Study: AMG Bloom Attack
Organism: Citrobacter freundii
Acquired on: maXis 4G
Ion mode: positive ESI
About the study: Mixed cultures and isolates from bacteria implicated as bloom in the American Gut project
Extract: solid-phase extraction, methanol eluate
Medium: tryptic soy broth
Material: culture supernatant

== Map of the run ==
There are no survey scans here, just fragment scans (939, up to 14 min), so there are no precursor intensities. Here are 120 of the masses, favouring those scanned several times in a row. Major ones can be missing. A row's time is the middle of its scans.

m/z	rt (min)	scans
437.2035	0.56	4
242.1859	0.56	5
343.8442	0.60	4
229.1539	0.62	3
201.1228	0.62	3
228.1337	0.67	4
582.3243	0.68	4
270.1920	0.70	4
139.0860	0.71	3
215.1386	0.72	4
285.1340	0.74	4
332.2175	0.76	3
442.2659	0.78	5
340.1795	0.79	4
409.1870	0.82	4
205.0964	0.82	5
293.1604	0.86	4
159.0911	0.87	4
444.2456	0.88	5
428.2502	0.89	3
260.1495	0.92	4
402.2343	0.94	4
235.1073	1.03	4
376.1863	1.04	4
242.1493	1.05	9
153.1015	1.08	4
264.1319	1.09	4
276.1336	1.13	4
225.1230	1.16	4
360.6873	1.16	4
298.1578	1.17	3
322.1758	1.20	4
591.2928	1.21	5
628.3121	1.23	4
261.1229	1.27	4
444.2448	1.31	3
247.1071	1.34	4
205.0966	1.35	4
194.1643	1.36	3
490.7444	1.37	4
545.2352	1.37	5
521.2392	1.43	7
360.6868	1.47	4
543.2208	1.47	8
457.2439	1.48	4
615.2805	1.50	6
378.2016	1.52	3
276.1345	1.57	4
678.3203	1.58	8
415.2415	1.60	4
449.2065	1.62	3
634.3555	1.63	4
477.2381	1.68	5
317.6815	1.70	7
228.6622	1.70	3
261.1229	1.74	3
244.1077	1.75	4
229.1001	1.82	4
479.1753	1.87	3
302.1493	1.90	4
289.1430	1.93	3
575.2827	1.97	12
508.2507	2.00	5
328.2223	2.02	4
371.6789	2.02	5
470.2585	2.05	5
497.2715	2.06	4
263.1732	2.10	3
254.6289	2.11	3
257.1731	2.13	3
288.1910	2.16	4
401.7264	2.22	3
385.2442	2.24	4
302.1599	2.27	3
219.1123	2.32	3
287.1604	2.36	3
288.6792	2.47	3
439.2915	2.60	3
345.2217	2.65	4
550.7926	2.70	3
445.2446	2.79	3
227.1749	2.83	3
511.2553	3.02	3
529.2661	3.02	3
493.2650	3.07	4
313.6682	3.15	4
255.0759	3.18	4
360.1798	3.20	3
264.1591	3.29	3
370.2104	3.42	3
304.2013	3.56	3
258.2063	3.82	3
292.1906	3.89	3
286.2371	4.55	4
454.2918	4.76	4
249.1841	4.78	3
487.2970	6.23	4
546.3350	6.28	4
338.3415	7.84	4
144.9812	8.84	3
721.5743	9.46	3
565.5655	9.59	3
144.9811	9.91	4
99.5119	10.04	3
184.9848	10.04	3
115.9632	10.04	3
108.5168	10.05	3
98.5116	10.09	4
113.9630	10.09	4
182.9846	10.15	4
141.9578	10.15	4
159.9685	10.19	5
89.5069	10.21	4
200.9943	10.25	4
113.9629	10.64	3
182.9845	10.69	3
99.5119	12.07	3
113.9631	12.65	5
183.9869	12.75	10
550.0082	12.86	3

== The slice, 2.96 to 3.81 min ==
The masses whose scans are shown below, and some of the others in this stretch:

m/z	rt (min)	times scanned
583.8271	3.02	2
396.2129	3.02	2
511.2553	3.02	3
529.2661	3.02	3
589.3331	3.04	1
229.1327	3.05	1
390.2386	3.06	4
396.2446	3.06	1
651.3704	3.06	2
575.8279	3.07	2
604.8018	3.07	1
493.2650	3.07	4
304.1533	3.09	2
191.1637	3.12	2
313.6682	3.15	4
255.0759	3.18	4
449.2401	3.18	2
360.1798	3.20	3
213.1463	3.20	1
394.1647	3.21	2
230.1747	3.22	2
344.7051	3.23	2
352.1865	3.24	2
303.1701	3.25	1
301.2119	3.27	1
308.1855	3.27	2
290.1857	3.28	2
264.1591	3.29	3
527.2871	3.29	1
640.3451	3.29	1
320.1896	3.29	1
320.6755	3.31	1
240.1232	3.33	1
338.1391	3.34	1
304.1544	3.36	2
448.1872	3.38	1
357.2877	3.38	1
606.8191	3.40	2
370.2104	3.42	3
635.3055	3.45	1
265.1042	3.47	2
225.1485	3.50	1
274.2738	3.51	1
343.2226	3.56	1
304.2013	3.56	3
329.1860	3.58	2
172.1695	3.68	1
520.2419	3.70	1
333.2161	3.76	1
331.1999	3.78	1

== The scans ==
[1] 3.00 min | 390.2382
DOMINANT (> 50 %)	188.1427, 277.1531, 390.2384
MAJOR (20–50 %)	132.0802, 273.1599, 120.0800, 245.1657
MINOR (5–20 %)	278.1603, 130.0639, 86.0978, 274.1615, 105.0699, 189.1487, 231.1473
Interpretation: Tentative composition C21H32N3O4+.
Fragment ions: 390.2384 C21H32N3O4+ precursor; 277.1531 C15H21N2O3+ loss of C6H11NO; 273.1599 C16H21N2O2+ loss of C5H11NO2; 245.1657 C15H21N2O+ loss of C6H11NO3; 231.1473 C14H19N2O+ loss of C7H13NO3; 188.1427 C13H18N+; 132.0802 C9H10N+; 130.0639 C9H8N+; 120.0800 C8H10N+; 105.0699 C8H9+; 86.0978 C5H12N+

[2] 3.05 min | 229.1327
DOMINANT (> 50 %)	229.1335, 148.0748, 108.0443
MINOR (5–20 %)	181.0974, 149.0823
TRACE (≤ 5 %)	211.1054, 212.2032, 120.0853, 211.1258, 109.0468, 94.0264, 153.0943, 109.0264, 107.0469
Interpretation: C14H17N2O+; most likely C14H16N2O as [M+H]+. No structure assigned. This scan alone may not settle the call.
Fragment ions: 229.1335 C14H17N2O+ precursor; 148.0748 C9H10NO+ loss of C5H7N; 108.0443 C6H6NO+ loss of C8H11N

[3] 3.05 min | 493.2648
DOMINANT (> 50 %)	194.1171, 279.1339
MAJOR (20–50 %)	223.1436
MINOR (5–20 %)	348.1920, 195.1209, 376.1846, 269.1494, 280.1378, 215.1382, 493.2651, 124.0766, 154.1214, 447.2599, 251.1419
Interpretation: C24H37N4O7+; most likely C24H36N4O7 as [M+H]+. No structure assigned.
Fragment ions: 493.2651 C24H37N4O7+ precursor; 447.2599 C23H35N4O5+ loss of CH2O2; 376.1846 C19H26N3O5+ loss of C5H11NO2; 279.1339 C14H19N2O4+; 269.1494 C13H21N2O4+; 251.1419 C18H19O+; 223.1436 C12H19N2O2+; 215.1382 C10H19N2O3+; 194.1171 C11H16NO2+; 154.1214 C9H16NO+; 124.0766 C7H10NO+

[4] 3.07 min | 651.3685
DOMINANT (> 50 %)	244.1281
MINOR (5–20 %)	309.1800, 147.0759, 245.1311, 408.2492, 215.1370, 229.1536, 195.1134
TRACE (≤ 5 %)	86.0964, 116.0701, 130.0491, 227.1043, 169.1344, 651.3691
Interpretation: C31H51N6O9+; most likely C31H50N6O9 as [M+H]+. No structure assigned.
Fragment ions: 651.3691 C31H51N6O9+ precursor; 244.1281 C10H18N3O4+; 229.1536 C11H21N2O3+; 195.1134 C10H15N2O2+; 147.0759 C5H11N2O3+; 130.0491 C5H8NO3+; 116.0701 C5H10NO2+; 86.0964 C5H12N+

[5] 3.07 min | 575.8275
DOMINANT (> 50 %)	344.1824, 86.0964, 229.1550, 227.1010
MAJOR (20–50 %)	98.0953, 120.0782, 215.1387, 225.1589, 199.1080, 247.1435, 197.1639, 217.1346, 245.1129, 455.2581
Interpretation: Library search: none. No formula scored well. Small ions: 98.0953 C6H12N+, 86.0964 C5H12N+.

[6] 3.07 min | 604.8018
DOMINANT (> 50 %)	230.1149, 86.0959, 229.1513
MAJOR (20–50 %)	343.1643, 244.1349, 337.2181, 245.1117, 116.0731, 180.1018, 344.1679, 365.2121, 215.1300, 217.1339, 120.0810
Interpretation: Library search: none. No formula scored well. Small ions: 120.0810 C8H10N+, 86.0959 C5H12N+.

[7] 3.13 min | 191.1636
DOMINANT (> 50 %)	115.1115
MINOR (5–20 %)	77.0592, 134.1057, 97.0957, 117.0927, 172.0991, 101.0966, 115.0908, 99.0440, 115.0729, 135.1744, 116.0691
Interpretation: C10H23O3+; most likely C10H22O3 as [M+H]+. No structure assigned. Likely class: Organooxygen compounds. This scan alone may not settle the call.
Candidates for C10H22O3 [M+H]+, with the chance of each: 1-(1-butoxypropan-2-yloxy)propan-2-ol, CCCCOCC(C)OCC(C)O (27%); something else (73%)
Fragment ions: 115.1115 C7H15O+ loss of C3H8O2; 101.0966 C6H13O+ loss of C4H10O2; 77.0592 C3H9O2+ loss of C7H14O

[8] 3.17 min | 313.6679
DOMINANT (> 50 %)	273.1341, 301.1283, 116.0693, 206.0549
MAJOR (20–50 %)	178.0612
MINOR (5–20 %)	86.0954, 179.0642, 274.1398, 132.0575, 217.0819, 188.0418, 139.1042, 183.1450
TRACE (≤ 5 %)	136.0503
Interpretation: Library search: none. No formula scored well. Small ions: 86.0954 C5H12N+.

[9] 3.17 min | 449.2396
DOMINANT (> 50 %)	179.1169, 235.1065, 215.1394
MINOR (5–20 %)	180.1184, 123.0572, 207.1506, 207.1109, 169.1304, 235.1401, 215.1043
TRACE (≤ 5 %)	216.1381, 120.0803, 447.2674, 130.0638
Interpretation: C22H33N4O6+; most likely C22H32N4O6 as [M+H]+. No structure assigned.
Fragment ions: 235.1401 C8H19N4O4+; 235.1065 C12H15N2O3+; 216.1381 C14H18NO+; 215.1394 C10H19N2O3+; 207.1506 C12H19N2O+; 207.1109 C11H15N2O2+; 179.1169 C10H15N2O+; 120.0803 C8H10N+

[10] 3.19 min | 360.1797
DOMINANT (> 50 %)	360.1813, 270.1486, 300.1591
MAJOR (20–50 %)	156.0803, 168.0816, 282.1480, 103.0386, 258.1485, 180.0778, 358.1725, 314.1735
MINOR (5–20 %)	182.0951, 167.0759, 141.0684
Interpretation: C20H26NO5+; most likely C20H25NO5 as [M+H]+. No structure assigned.
Fragment ions: 360.1813 C20H26NO5+ precursor; 314.1735 C19H24NO3+ loss of CH2O2; 300.1591 C18H22NO3+ loss of C2H4O2; 282.1480 C18H20NO2+ loss of C2H6O3; 270.1486 C17H20NO2+ loss of C3H6O3; 258.1485 C16H20NO2+ loss of C4H6O3; 182.0951 C13H12N+ loss of C7H14O5; 168.0816 C12H10N+ loss of C8H16O5; 156.0803 C11H10N+; 141.0684 C11H9+; 103.0386 C4H7O3+

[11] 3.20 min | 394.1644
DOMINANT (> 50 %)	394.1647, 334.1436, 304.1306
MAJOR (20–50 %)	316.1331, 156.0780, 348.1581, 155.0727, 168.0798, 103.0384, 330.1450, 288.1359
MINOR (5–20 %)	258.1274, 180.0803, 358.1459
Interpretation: Tentative composition C23H24NO5+.
Fragment ions: 394.1647 C23H24NO5+ precursor; 358.1459 C23H20NO3+ loss of 2 H2O; 348.1581 C22H22NO3+ loss of CH2O2; 334.1436 C21H20NO3+ loss of C2H4O2; 316.1331 C21H18NO2+ loss of C2H6O3; 304.1306 C20H18NO2+ loss of C3H6O3; 288.1359 C20H18NO+ loss of C3H6O4; 258.1274 C19H16N+ loss of C4H8O5; 180.0803 C13H10N+; 168.0798 C12H10N+; 103.0384 C4H7O3+

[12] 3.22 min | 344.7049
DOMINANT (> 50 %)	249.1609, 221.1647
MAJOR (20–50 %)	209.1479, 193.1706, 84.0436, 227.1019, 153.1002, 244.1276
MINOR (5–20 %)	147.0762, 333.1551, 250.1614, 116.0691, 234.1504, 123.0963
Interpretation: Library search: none. No formula scored well. Small ions: 116.0691 C5H10NO2+.

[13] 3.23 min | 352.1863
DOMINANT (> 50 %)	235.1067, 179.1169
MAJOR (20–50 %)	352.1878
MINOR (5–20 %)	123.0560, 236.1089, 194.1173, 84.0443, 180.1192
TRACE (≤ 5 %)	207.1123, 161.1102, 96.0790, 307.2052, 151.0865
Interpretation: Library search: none. Formula candidates: C17H26N3O5+, score 0.20.

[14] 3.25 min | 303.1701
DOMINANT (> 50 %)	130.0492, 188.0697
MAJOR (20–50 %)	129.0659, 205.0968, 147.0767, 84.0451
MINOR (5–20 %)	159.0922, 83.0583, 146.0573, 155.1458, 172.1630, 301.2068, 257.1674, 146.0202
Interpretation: C17H23N2O3+; most likely C17H22N2O3 as [M+H]+. No structure assigned.
Fragment ions: 205.0968 C11H13N2O2+ loss of C6H10O; 188.0697 C11H10NO2+ loss of C6H13NO; 159.0922 C10H11N2+ loss of C7H12O3; 147.0767 C5H11N2O3+ loss of C12H12; 130.0492 C5H8NO3+ loss of C12H15N; 129.0659 C5H9N2O2+ loss of C12H14O; 84.0451 C4H6NO+

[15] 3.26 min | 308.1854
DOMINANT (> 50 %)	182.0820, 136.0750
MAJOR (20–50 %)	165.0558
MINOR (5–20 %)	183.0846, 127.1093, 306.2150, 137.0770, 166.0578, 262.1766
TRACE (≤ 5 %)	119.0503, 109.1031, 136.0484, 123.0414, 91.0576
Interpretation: [M+H]+ of C17H25NO4; probably Tyr-C8:0, CCCCCCCC(=O)NC(Cc1ccc(O)cc1)C(=O)O or a near isomer. This scan alone may not settle the call.
Candidates for C17H25NO4 [M+H]+, with the chance of each: Tyr-C8:0, CCCCCCCC(=O)NC(Cc1ccc(O)cc1)C(=O)O (37%); CCCCCCCC(=O)NC(Cc1cccc(O)c1)C(=O)O (in silico) (3%); something else (60%)
Fragment ions: 182.0820 C9H12NO3+ loss of C8H14O; 165.0558 C9H9O3+ loss of C8H17NO; 136.0750 C8H10NO+ loss of C9H16O3; 119.0503 C8H7O+ loss of C9H19NO3

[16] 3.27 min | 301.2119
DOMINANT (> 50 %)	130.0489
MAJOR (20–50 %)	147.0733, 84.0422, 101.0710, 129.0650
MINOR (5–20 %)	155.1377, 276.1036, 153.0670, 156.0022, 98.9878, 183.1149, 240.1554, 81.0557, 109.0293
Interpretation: Tentatively Gln-C10:0, CCCCCCCCCC(=O)NC(CCC(N)=O)C(=O)O or a related isomer (C15H28N2O4, [M+H]+).
Candidates for C15H28N2O4 [M+H]+, with the chance of each: Gln-C10:0, CCCCCCCCCC(=O)NC(CCC(N)=O)C(=O)O (32%); something else (68%)
Fragment ions: 183.1149 C14H15+; 153.0670 C7H9N2O2+; 130.0489 C5H8NO3+ loss of C10H21NO; 129.0650 C5H9N2O2+ loss of C10H20O2; 109.0293 C6H5O2+; 101.0710 C4H9N2O+

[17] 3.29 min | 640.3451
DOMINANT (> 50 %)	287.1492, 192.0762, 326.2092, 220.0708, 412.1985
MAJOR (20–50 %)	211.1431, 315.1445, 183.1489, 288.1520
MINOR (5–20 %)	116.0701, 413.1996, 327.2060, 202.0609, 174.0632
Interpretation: C32H46N7O7+; most likely C32H45N7O7 as [M+H]+. No structure assigned. Likely class: Carboxylic acids and derivatives.
Fragment ions: 412.1985 C21H26N5O4+; 327.2060 C20H27N2O2+; 220.0708 C10H10N3O3+; 211.1431 C11H19N2O2+; 202.0609 C10H8N3O2+; 192.0762 C9H10N3O2+; 183.1489 C10H19N2O+; 116.0701 C5H10NO2+

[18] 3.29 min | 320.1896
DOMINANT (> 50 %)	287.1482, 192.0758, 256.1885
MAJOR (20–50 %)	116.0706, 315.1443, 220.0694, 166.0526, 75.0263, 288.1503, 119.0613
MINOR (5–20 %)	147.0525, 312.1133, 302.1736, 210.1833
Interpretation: C15H30NO4S+; most likely C15H29NO4S as [M+H]+. No structure assigned. Some main peaks are unassigned, so the spectrum may be mixed.

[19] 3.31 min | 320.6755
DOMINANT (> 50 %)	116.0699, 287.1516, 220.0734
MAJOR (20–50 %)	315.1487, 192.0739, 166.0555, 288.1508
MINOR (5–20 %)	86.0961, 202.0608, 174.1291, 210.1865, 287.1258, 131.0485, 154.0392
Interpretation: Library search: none. No formula scored well. Small ions: 116.0699 C5H10NO2+, 86.0961 C5H12N+.

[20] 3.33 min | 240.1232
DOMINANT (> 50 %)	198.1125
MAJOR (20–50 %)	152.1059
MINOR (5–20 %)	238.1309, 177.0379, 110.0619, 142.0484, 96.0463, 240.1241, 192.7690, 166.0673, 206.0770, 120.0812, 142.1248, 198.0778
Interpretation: C12H18NO4+; most likely C12H17NO4 as [M+H]+. No structure assigned.
Candidates for C12H17NO4 [M+H]+, with the chance of each: N-[1-(4-methoxy-6-oxopyran-2-yl)-2-methylpropyl]acetamide, COc1cc(C(NC(C)=O)C(C)C)oc(=O)c1 (32%); something else (68%)
Fragment ions: 240.1241 C12H18NO4+ precursor; 198.1125 C10H16NO3+ loss of C2H2O; 198.0778 C9H12NO4+ loss of C3H6; 152.1059 C9H14NO+ loss of C3H4O3; 142.0484 C6H8NO3+ loss of C6H10O; 120.0812 C8H10N+ loss of C4H8O4

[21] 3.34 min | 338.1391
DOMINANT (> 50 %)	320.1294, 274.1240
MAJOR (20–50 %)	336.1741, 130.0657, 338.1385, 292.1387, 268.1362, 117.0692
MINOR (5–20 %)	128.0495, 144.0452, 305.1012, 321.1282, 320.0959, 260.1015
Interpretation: Tentative composition C20H20NO4+.
Fragment ions: 338.1385 C20H20NO4+ precursor; 320.1294 C20H18NO3+ loss of H2O; 274.1240 C19H16NO+ loss of CH2O2 + H2O; 144.0452 C9H6NO+ loss of C11H14O3; 130.0657 C9H8N+; 128.0495 C9H6N+; 117.0692 C9H9+

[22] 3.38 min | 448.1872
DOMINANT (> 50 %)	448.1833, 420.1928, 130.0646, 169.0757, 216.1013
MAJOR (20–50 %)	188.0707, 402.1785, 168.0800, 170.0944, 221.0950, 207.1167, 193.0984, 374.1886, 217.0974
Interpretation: Tentative composition C25H26N3O5+.
Fragment ions: 448.1833 C25H26N3O5+ precursor; 420.1928 C24H26N3O4+ loss of CO; 402.1785 C24H24N3O3+ loss of CH2O2; 374.1886 C23H24N3O2+ loss of C2H2O3; 221.0950 C16H13O+; 217.0974 C12H13N2O2+; 216.1013 C13H14NO2+; 207.1167 C16H15+; 193.0984 C10H13N2O2+; 188.0707 C11H10NO2+; 170.0944 C12H12N+; 169.0757 C11H9N2+; 168.0800 C12H10N+; 130.0646 C9H8N+

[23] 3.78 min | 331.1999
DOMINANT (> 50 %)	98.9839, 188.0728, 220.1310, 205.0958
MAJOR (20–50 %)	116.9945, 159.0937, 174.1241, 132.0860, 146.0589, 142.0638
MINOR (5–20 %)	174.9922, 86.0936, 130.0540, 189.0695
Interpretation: Ion formula C19H27N2O3+; adduct and structure open. This scan alone may not settle the call. Some main peaks are unassigned, so the spectrum may be mixed.

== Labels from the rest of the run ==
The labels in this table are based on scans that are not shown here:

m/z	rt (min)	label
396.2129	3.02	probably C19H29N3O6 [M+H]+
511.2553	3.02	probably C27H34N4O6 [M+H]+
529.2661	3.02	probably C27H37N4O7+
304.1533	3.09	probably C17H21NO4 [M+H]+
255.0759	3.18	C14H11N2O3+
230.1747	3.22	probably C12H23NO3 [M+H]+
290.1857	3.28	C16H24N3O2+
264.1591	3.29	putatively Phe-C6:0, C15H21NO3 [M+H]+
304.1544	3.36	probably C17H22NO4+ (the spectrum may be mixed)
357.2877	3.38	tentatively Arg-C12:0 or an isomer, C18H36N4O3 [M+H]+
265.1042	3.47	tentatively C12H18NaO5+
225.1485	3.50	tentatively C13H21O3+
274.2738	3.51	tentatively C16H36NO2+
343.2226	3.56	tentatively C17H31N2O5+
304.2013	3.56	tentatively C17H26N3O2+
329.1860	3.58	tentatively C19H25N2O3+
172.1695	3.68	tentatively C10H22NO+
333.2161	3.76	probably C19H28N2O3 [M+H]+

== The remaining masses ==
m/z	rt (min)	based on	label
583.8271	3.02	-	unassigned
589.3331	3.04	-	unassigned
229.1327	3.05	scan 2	probably C14H16N2O [M+H]+
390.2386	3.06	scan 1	tentatively C21H32N3O4+
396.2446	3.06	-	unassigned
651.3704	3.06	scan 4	probably C31H50N6O9 [M+H]+
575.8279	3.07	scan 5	unassigned
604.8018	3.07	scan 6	unassigned
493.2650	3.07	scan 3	probably C24H36N4O7 [M+H]+
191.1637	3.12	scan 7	probably C10H22O3 [M+H]+
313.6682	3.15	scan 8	unassigned
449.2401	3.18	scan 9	probably C22H32N4O6 [M+H]+
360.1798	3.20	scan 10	probably C20H25NO5 [M+H]+
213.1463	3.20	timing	probably [M+Na]+ of the molecule that gives 191.1637 (C10H22O3)
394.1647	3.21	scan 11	tentatively C23H24NO5+
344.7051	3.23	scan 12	unassigned
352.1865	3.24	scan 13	unassigned
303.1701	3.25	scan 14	probably C17H22N2O3 [M+H]+
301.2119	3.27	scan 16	tentatively Gln-C10:0 or an isomer, C15H28N2O4 [M+H]+
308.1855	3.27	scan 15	likely Tyr-C8:0 or an isomer, C17H25NO4 [M+H]+
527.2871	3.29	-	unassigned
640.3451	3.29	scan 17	probably C32H45N7O7 [M+H]+
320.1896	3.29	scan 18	probably C15H29NO4S [M+H]+ (the spectrum may be mixed)
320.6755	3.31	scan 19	unassigned
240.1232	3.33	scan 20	probably C12H17NO4 [M+H]+
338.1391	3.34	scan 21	tentatively C20H20NO4+
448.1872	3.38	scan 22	tentatively C25H26N3O5+
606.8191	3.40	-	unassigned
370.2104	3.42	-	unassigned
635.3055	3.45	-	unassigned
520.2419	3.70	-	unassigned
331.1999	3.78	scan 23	probably C19H27N2O3+ (the spectrum may be mixed)

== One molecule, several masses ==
- At 3.12 min, 2 masses probably come from one molecule, C10H22O3: 191.1637 [M+H]+ and 213.1463 [M+Na]+.